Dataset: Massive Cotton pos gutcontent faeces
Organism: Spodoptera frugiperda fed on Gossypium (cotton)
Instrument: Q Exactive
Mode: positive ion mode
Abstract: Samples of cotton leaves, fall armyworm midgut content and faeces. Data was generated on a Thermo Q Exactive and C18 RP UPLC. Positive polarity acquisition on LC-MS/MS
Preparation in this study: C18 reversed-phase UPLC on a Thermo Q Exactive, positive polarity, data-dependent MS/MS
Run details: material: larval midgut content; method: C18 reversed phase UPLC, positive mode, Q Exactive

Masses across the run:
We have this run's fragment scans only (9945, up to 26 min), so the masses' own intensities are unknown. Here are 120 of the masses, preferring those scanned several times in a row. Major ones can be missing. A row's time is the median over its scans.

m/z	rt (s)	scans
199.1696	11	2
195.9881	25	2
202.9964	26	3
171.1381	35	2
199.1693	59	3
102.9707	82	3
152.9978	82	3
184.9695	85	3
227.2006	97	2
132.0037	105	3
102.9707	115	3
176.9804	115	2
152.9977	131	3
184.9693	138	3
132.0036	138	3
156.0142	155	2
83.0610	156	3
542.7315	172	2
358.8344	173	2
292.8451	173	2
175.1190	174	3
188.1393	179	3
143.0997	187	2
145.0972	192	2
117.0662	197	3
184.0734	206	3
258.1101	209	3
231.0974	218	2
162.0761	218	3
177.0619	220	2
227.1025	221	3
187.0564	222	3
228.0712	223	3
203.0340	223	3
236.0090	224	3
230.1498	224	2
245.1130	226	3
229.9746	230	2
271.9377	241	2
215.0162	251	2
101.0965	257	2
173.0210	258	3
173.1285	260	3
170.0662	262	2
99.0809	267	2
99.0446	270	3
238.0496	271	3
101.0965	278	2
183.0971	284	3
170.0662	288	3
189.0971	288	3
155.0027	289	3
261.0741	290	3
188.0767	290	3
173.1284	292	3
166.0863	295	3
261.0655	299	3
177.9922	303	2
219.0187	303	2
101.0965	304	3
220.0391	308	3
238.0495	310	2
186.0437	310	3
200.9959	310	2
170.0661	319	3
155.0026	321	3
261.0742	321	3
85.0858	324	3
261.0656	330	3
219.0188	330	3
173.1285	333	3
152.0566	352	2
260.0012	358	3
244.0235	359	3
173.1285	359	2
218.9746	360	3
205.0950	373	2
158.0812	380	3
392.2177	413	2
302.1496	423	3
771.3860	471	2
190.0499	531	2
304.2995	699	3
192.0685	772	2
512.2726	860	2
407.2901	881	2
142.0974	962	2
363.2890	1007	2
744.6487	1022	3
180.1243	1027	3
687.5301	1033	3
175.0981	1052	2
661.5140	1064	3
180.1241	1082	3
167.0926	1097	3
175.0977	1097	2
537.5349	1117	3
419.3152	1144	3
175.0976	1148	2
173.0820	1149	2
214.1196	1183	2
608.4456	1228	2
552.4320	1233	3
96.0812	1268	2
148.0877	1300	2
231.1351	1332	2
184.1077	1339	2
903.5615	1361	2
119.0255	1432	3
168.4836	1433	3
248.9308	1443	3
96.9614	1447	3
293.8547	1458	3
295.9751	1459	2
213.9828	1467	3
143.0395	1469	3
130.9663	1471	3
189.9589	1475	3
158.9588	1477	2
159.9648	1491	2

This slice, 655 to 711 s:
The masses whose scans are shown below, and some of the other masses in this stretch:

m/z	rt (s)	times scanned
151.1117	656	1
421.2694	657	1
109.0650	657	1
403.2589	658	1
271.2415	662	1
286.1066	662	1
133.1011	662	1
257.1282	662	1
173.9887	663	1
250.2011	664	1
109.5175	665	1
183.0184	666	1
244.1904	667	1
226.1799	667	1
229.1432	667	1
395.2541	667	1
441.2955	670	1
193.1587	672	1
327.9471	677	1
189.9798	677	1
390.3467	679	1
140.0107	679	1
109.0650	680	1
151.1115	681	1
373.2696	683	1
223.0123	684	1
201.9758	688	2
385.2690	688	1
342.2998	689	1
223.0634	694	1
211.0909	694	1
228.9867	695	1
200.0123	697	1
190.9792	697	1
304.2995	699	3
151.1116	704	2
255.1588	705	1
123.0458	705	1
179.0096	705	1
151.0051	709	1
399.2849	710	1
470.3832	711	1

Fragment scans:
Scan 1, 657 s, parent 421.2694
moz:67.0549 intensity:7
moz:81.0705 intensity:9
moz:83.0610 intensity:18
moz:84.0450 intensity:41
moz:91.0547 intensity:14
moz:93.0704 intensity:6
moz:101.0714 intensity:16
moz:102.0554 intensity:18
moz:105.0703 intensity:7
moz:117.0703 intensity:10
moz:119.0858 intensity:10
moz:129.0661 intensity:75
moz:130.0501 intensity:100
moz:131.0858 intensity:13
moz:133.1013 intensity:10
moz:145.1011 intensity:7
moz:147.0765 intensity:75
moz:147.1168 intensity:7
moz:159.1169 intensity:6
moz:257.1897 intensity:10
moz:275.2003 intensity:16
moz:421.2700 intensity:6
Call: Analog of FA 18:3 amide of glutamine; mass difference +13.9793, +O -H2. (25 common, 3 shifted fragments) So [M+H]+ of C23H36N2O5. Most simply CH2 oxidized to a carbonyl, position undetermined. The scaffold is a hypothesis.
Annotated peaks: 81.0705 C6H9+; 83.0610 C4H7N2+; 84.0450 C4H6NO+; 91.0547 C7H7+; 93.0704 C7H9+; 101.0714 C4H9N2O+; 102.0554 C4H8NO2+; 105.0703 C8H9+; 117.0703 C9H9+; 119.0858 C9H11+; 129.0661 C5H9N2O2+; 130.0501 C5H8NO3+; 131.0858 C10H11+; 133.1013 C10H13+; 145.1011 C11H13+; 147.0765 C5H11N2O3+; 147.1168 C11H15+; 159.1169 C12H15+; 257.1897 C18H25O+ (C5H12N2O4 lost); 275.2003 C18H27O2+ (C5H10N2O3 lost); 421.2700 C23H37N2O5+ precursor

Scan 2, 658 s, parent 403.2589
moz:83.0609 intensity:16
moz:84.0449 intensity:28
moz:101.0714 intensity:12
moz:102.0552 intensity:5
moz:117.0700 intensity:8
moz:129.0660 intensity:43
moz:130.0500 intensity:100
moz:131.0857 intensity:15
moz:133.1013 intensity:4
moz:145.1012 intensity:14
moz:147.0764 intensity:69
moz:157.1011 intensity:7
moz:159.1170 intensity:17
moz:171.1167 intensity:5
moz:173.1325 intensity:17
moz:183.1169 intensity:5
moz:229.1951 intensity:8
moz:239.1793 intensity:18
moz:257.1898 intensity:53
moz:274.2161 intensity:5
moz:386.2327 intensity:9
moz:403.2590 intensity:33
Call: Comes out with scan 1, and the two masses fit one molecule, C23H36N2O5, as [M+H]+ there and [M+H-H2O]+ here. That would make the ion C23H35N2O4+.
Annotated peaks: 83.0609 C4H7N2+; 84.0449 C4H6NO+; 101.0714 C4H9N2O+; 102.0552 C4H8NO2+; 129.0660 C5H9N2O2+; 130.0500 C5H8NO3+; 131.0857 C10H11+; 133.1013 C10H13+; 145.1012 C11H13+; 147.0764 C5H11N2O3+; 157.1011 C12H13+; 159.1170 C12H15+; 171.1167 C13H15+; 173.1325 C13H17+; 183.1169 C14H15+; 239.1793 C18H23+ (C5H12N2O4 lost); 257.1898 C18H25O+ (C5H10N2O3 lost); 274.2161 C18H28NO+ (C5H7NO3 lost); 386.2327 C23H32NO4+ (NH3 lost); 403.2590 C23H35N2O4+ precursor

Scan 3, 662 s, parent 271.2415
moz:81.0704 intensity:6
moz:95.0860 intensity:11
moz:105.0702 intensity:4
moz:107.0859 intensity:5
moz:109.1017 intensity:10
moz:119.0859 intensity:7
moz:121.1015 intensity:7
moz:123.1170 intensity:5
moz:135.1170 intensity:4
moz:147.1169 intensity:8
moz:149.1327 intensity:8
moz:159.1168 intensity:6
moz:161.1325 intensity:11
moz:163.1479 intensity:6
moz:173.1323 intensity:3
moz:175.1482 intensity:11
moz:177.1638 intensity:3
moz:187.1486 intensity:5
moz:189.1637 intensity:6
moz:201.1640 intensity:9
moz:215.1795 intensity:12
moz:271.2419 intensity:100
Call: Composition C20H31+; not identified further. (p = 1.00).
Annotated peaks: 81.0704 C6H9+ (C14H22 lost); 95.0860 C7H11+ (C13H20 lost); 105.0702 C8H9+ (C12H22 lost); 107.0859 C8H11+ (C12H20 lost); 109.1017 C8H13+ (C12H18 lost); 119.0859 C9H11+ (C11H20 lost); 121.1015 C9H13+ (C11H18 lost); 123.1170 C9H15+ (C11H16 lost); 135.1170 C10H15+ (C10H16 lost); 147.1169 C11H15+ (C9H16 lost); 149.1327 C11H17+ (C9H14 lost); 159.1168 C12H15+ (C8H16 lost); 161.1325 C12H17+ (C8H14 lost); 163.1479 C12H19+ (C8H12 lost); 173.1323 C13H17+ (C7H14 lost); 175.1482 C13H19+ (C7H12 lost); 177.1638 C13H21+ (C7H10 lost); 187.1486 C14H19+ (C6H12 lost); 189.1637 C14H21+ (C6H10 lost); 201.1640 C15H21+ (C5H10 lost); 215.1795 C16H23+ (C4H8 lost); 271.2419 C20H31+ precursor

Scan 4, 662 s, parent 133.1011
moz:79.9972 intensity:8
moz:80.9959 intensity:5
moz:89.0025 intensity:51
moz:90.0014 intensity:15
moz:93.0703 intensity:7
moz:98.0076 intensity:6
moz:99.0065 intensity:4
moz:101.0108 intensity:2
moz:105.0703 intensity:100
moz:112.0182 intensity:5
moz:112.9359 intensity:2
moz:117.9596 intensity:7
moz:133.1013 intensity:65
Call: Composition C10H13+; not identified further. (p = 0.98).
Annotated peaks: 93.0703 C7H9+ (C3H4 lost); 105.0703 C8H9+ (C2H4 lost); 133.1013 C10H13+ precursor

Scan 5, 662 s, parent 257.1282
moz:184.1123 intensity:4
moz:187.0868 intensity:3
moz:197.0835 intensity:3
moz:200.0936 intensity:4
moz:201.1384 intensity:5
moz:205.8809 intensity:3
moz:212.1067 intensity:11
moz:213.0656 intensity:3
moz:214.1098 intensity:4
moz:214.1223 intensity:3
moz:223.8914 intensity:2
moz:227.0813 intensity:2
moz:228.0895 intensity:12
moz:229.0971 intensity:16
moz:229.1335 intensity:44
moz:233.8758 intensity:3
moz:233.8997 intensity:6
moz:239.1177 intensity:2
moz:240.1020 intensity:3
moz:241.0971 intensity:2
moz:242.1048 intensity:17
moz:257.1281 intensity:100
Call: Composition C15H17N2O2+; not identified further. (p = 1.00).
Annotated peaks: 184.1123 C13H14N+ (C2H3NO2 lost); 187.0868 C11H11N2O+ (C4H6O lost); 201.1384 C13H17N2+ (C2O2 lost); 212.1067 C14H14NO+ (CH3NO lost); 213.0656 C12H9N2O2+ (C3H8 lost); 214.1223 C14H16NO+ (HNCO lost); 227.0813 C13H11N2O2+ (C2H6 lost); 228.0895 C13H12N2O2+•; 229.0971 C13H13N2O2+ (C2H4 lost); 229.1335 C14H17N2O+ (CO lost); 239.1177 C15H15N2O+ (H2O lost); 240.1020 C15H14NO2+ (NH3 lost); 241.0971 C14H13N2O2+ (CH4 lost); 242.1048 C14H14N2O2+•; 257.1281 C15H17N2O2+ precursor

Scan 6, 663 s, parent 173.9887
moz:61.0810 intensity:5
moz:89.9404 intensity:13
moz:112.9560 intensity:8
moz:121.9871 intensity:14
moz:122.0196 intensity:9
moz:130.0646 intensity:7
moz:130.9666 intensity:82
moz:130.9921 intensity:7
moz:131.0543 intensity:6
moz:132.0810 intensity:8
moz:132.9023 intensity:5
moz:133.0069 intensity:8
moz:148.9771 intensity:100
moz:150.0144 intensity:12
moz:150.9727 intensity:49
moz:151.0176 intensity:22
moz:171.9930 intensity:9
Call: Likely inorganic or metal-containing ion. (p = 0.80)

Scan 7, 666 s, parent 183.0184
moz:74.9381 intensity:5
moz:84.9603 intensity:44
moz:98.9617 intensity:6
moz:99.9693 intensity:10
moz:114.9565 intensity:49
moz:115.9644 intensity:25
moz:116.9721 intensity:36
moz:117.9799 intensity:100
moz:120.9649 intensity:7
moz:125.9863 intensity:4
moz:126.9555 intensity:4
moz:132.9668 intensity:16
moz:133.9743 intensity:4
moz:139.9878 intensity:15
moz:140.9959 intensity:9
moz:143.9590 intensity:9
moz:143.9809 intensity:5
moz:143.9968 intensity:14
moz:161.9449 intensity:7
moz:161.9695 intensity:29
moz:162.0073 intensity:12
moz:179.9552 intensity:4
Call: Likely inorganic or metal-containing ion. (p = 0.80)

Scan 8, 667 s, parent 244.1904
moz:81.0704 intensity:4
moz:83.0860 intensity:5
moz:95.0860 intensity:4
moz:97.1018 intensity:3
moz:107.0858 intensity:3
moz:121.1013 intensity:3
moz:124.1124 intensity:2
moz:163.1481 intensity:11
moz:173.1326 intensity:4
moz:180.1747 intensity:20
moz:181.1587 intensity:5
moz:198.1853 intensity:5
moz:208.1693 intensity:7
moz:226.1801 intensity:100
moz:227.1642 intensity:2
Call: C13H26NO3+; most likely C13H25NO3 as [M+H]+. No structure assigned. (p = 0.99).
Annotated peaks: 81.0704 C6H9+ (C7H17NO3 lost); 83.0860 C6H11+ (C7H15NO3 lost); 95.0860 C7H11+ (C6H15NO3 lost); 163.1481 C12H19+; 180.1747 C12H22N+ (CH2O2 + H2O lost); 181.1587 C12H21O+ (CH5NO2 lost); 198.1853 C12H24NO+ (CH2O2 lost); 208.1693 C13H22NO+ (2 H2O lost); 226.1801 C13H24NO2+ (H2O lost)
Structure candidates for C13H25NO3 [M+H]+, most likely first: 0.21 13-amino-13-oxotridecanoic acid, NC(=O)CCCCCCCCCCCC(=O)O (in silico); 0.79 none of these

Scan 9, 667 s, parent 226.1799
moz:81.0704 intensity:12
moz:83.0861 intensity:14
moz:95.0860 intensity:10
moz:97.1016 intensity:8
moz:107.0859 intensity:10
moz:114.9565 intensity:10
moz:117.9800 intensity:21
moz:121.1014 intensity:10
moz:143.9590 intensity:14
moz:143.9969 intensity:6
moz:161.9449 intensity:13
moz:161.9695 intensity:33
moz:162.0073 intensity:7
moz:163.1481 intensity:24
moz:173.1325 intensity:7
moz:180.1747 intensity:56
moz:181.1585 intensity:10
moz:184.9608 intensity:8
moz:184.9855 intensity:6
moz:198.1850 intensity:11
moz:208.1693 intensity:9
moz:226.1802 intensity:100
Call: Comes out with scan 8, and the two masses fit one molecule, C13H25NO3, as [M+H]+ there and [M+H-H2O]+ here. That would make the ion C13H24NO2+.
Annotated peaks: 81.0704 C6H9+ (C7H15NO2 lost); 83.0861 C6H11+ (C7H13NO2 lost); 95.0860 C7H11+ (C6H13NO2 lost); 97.1016 C7H13+ (C6H11NO2 lost); 107.0859 C8H11+ (C5H13NO2 lost); 121.1014 C9H13+ (C4H11NO2 lost); 163.1481 C12H19+ (CH5NO2 lost); 173.1325 C13H17+ (2 H2O + NH3 lost); 180.1747 C12H22N+ (CH2O2 lost); 181.1585 C12H21O+ (CH3NO lost); 198.1850 C12H24NO+ (CO lost); 208.1693 C13H22NO+ (H2O lost); 226.1802 C13H24NO2+ precursor
Structure candidates, most likely first: 0.09 13-amino-13-oxotridecanoic acid, NC(=O)CCCCCCCCCCCC(=O)O as [M+H-H2O]+ (in silico); 0.05 azacyclotetradecane-2,14-dione, O=C1CCCCCCCCCCCC(=O)N1 as [M+H]+; 0.86 none of these

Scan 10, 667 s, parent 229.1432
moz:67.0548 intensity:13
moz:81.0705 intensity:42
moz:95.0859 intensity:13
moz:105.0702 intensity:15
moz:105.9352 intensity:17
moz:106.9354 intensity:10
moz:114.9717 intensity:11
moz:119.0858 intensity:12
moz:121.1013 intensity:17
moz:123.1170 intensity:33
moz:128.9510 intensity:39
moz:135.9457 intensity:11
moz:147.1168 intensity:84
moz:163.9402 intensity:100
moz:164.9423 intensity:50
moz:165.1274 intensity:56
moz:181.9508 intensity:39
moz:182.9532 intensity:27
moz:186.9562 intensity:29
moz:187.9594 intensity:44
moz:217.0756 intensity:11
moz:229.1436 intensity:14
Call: C12H21O4+; most likely C12H20O4 as [M+H]+. No structure assigned. Much of the strong signal is not assigned to this ion.

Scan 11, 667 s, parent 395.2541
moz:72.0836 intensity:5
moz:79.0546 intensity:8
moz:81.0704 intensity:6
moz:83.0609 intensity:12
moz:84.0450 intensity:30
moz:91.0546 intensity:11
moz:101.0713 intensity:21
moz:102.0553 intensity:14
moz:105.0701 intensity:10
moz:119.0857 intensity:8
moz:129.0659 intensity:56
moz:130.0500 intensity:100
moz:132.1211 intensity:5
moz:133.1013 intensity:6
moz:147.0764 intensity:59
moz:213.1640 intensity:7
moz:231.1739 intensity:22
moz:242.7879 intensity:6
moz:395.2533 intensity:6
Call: C21H35N2O5+; most likely C21H34N2O5 as [M+H]+. No structure assigned. (p = 0.84).
Annotated peaks: 79.0546 C6H7+; 81.0704 C6H9+; 83.0609 C4H7N2+; 84.0450 C4H6NO+; 91.0546 C7H7+; 101.0713 C4H9N2O+; 102.0553 C4H8NO2+; 105.0701 C8H9+; 119.0857 C9H11+; 129.0659 C5H9N2O2+; 130.0500 C5H8NO3+; 133.1013 C10H13+; 147.0764 C5H11N2O3+; 213.1640 C16H21+ (C5H14N2O5 lost); 395.2533 C21H35N2O5+ precursor

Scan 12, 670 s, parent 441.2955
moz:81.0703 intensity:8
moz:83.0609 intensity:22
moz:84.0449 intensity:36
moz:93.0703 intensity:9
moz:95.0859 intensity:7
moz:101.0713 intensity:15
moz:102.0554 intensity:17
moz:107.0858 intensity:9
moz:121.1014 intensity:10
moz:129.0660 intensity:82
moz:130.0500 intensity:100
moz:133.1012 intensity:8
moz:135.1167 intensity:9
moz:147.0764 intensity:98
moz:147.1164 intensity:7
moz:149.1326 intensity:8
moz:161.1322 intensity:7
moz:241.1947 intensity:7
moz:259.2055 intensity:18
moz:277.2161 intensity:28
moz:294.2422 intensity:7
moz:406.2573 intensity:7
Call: C23H41N2O6+; most likely C23H40N2O6 as [M+H]+. No structure assigned. (p = 0.91). Class: Carboxylic acids and derivatives.
Annotated peaks: 81.0703 C6H9+; 83.0609 C4H7N2+; 84.0449 C4H6NO+; 93.0703 C7H9+; 95.0859 C7H11+; 101.0713 C4H9N2O+; 102.0554 C4H8NO2+; 107.0858 C8H11+; 121.1014 C9H13+; 129.0660 C5H9N2O2+; 130.0500 C5H8NO3+; 133.1012 C10H13+; 135.1167 C10H15+; 147.0764 C5H11N2O3+; 147.1164 C11H15+; 149.1326 C11H17+; 161.1322 C12H17+; 241.1947 C18H25+; 259.2055 C18H27O+ (C5H14N2O5 lost); 277.2161 C18H29O2+ (C5H12N2O4 lost)

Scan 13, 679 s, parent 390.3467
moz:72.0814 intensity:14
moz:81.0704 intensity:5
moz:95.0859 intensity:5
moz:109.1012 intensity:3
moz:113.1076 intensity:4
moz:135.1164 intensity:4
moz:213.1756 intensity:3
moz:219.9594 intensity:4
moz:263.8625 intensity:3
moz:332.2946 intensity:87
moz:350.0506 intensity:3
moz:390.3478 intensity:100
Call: By mass alone: 95.0859 C7H11+, 81.0704 C6H9+, 72.0814 C4H10N+. Tentative formulas, best first: C24H44N3O+, score 0.42.

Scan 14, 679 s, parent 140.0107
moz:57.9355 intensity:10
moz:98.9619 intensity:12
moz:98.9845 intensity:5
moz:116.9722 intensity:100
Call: Likely inorganic or metal-containing ion. (p = 0.80)

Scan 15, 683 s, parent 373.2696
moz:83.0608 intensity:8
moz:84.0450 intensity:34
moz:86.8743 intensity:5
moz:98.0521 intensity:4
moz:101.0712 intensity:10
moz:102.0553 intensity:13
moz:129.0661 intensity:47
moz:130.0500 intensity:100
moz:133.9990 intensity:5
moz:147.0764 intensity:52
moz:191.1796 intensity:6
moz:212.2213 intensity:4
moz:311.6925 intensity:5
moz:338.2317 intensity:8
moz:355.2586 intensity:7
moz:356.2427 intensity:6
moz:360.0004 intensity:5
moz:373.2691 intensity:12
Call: C19H37N2O5+; most likely C19H36N2O5 as [M+H]+. No structure assigned. (p = 0.99). Class: Carboxylic acids and derivatives.
Annotated peaks: 83.0608 C4H7N2+; 84.0450 C4H6NO+; 101.0712 C4H9N2O+; 102.0553 C4H8NO2+; 129.0661 C5H9N2O2+; 130.0500 C5H8NO3+; 147.0764 C5H11N2O3+; 191.1796 C14H23+ (C5H14N2O5 lost); 355.2586 C19H35N2O4+ (H2O lost); 356.2427 C19H34NO5+ (NH3 lost); 373.2691 C19H37N2O5+ precursor
Structure candidates for C19H36N2O5 [M+H]+, most likely first: 0.12 3-hydroxytetradecanoyl glutamine, CCCCCCCCCCCC(O)CC(=O)NC(CCC(N)=O)C(=O)O (in silico); 0.88 none of these

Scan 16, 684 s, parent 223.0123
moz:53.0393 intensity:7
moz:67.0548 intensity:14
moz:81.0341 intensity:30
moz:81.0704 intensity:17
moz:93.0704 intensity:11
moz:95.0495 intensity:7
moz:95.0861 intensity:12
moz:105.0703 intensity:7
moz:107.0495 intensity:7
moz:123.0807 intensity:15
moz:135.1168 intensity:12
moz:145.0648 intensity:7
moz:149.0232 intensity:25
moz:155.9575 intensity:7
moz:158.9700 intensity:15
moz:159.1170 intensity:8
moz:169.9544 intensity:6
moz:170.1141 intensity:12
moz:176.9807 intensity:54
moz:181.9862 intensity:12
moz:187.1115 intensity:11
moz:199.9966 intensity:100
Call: Not annotated.

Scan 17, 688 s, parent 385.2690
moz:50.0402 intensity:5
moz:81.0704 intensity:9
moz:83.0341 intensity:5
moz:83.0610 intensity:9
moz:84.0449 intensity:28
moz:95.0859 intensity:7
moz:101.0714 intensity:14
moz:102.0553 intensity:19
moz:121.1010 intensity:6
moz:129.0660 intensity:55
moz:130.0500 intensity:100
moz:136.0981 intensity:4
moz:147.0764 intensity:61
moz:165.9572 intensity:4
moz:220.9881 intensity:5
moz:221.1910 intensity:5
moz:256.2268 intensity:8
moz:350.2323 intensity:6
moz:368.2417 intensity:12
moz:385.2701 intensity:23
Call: C20H37N2O5+; most likely C20H36N2O5 as [M+H]+. No structure assigned. (p = 0.84).
Annotated peaks: 81.0704 C6H9+; 83.0610 C4H7N2+; 84.0449 C4H6NO+; 95.0859 C7H11+; 101.0714 C4H9N2O+; 102.0553 C4H8NO2+; 121.1010 C9H13+; 129.0660 C5H9N2O2+; 130.0500 C5H8NO3+; 136.0981 C5H14NO3+; 147.0764 C5H11N2O3+; 221.1910 C15H25O+ (C5H12N2O4 lost); 256.2268 C15H30NO2+ (C5H7NO3 lost); 350.2323 C20H32NO4+ (H2O + NH3 lost); 385.2701 C20H37N2O5+ precursor
Structure candidates for C20H36N2O5 [M+H]+, most likely first: 0.07 CCCCC(=O)CCCCCCCCCC(=O)NC(CCC(N)=O)C(=O)O (in silico); 0.93 none of these

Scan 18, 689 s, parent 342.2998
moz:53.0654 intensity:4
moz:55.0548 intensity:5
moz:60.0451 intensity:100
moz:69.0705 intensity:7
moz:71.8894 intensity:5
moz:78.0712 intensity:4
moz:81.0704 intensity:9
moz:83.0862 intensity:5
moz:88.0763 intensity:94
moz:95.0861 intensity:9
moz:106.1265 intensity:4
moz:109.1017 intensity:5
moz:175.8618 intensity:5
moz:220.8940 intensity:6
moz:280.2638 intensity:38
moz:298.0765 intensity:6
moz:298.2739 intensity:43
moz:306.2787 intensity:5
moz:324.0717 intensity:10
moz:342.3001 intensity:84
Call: Tentative composition C20H40NO3+. (p = 0.81).
Annotated peaks: 55.0548 C4H7+; 60.0451 C2H6NO+; 69.0705 C5H9+; 81.0704 C6H9+; 83.0862 C6H11+; 88.0763 C4H10NO+; 95.0861 C7H11+; 109.1017 C8H13+; 280.2638 C18H34NO+ (C2H6O2 lost); 298.2739 C18H36NO2+ (C2H4O lost); 306.2787 C20H36NO+ (2 H2O lost); 342.3001 C20H40NO3+ precursor

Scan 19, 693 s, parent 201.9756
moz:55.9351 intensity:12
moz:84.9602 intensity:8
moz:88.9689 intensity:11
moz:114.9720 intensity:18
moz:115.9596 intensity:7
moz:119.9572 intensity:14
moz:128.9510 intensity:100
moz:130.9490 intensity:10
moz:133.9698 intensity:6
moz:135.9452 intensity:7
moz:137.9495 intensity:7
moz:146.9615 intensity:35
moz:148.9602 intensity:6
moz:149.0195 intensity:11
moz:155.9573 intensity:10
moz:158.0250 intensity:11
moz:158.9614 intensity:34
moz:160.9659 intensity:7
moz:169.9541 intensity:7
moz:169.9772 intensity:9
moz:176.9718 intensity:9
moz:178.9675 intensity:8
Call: Likely inorganic or metal-containing ion. (p = 0.80)

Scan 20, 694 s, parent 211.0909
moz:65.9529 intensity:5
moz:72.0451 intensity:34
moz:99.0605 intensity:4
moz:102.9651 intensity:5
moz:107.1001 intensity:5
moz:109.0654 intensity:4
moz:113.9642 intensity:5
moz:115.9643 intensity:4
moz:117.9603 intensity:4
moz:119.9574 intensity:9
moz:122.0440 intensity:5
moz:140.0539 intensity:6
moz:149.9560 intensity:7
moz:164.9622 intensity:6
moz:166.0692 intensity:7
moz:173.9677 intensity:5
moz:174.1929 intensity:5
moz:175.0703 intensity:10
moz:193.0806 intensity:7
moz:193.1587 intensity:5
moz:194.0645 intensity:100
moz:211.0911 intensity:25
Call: Losses from the precursor: NH3 to 194.0645, 2 H2O to 175.0703. By mass alone: 72.0451 C3H6NO+.

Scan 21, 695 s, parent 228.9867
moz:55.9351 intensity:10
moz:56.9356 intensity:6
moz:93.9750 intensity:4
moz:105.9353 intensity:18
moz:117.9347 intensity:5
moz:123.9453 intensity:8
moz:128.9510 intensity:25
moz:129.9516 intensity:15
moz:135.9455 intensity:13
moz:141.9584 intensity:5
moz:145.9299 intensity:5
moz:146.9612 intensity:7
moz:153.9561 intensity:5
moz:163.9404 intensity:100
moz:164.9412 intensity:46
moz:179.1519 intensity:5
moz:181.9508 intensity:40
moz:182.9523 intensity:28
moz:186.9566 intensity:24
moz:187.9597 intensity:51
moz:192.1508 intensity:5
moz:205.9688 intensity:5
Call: Likely inorganic or metal-containing ion. (p = 0.80)

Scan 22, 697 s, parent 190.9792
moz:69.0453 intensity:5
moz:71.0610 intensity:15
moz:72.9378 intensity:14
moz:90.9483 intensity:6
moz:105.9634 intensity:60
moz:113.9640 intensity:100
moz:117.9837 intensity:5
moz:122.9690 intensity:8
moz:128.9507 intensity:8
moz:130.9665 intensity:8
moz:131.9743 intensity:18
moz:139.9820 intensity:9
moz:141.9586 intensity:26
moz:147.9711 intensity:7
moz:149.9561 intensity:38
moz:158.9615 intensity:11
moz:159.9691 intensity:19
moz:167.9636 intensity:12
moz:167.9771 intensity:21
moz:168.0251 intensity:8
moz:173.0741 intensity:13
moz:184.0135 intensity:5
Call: Likely inorganic or metal-containing ion. (p = 0.80)

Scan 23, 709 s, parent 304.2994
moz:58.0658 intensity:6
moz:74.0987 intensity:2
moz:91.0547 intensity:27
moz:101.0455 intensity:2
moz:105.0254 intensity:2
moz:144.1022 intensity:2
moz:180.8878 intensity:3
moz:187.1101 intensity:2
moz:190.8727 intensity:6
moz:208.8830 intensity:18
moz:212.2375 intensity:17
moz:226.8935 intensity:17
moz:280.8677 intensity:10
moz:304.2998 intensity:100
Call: [M]+ of C21H38N: Benzododecinium, CCCCCCCCCCCC[N+](C)(C)Cc1ccccc1, or an isomer much like it.

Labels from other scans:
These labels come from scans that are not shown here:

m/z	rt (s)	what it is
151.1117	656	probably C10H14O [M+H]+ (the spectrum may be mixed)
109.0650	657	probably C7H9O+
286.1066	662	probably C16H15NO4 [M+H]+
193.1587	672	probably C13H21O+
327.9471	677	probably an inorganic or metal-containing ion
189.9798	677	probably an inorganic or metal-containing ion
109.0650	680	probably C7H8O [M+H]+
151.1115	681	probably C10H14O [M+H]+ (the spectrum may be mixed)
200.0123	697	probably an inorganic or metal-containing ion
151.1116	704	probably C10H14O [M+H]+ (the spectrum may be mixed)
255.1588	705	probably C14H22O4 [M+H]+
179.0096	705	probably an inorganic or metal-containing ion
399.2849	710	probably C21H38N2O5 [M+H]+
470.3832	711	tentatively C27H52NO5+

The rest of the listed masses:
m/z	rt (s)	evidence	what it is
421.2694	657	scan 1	probably C23H36N2O5 [M+H]+
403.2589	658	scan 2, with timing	probably [M+H-H2O]+ of the molecule that gives 421.2694 (C23H36N2O5)
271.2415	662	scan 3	C20H31+
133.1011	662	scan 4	C10H13+
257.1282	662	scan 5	C15H17N2O2+
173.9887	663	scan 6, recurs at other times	probably an inorganic or metal-containing ion (perhaps background, or a peak's tail)
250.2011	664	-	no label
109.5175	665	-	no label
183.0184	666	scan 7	probably an inorganic or metal-containing ion
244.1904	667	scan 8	probably C13H25NO3 [M+H]+
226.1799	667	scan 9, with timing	probably [M+H-H2O]+ of the molecule that gives 244.1904 (C13H25NO3)
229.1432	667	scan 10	probably C12H20O4 [M+H]+ (the spectrum may be mixed)
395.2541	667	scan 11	probably C21H34N2O5 [M+H]+
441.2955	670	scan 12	probably C23H40N2O6 [M+H]+
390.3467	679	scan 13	no label
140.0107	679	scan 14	probably an inorganic or metal-containing ion
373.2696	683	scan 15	probably C19H36N2O5 [M+H]+
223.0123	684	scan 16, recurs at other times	no label (perhaps background, or a peak's tail)
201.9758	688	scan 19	probably an inorganic or metal-containing ion
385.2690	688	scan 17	probably C20H36N2O5 [M+H]+
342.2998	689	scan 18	tentatively C20H40NO3+
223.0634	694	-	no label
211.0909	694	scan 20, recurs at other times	no label (perhaps background, or a peak's tail)
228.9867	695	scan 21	probably an inorganic or metal-containing ion
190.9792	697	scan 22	probably an inorganic or metal-containing ion
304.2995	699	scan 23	likely Benzododecinium or an isomer, C21H38N [M]+, usually a lab contaminant
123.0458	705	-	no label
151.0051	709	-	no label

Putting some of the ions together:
- At 657 s, 2 masses probably come from one molecule, C23H36N2O5: 421.2694 [M+H]+ and 403.2589 [M+H-H2O]+.
- At 667 s, 2 masses probably come from one molecule, C13H25NO3: 244.1904 [M+H]+ and 226.1799 [M+H-H2O]+.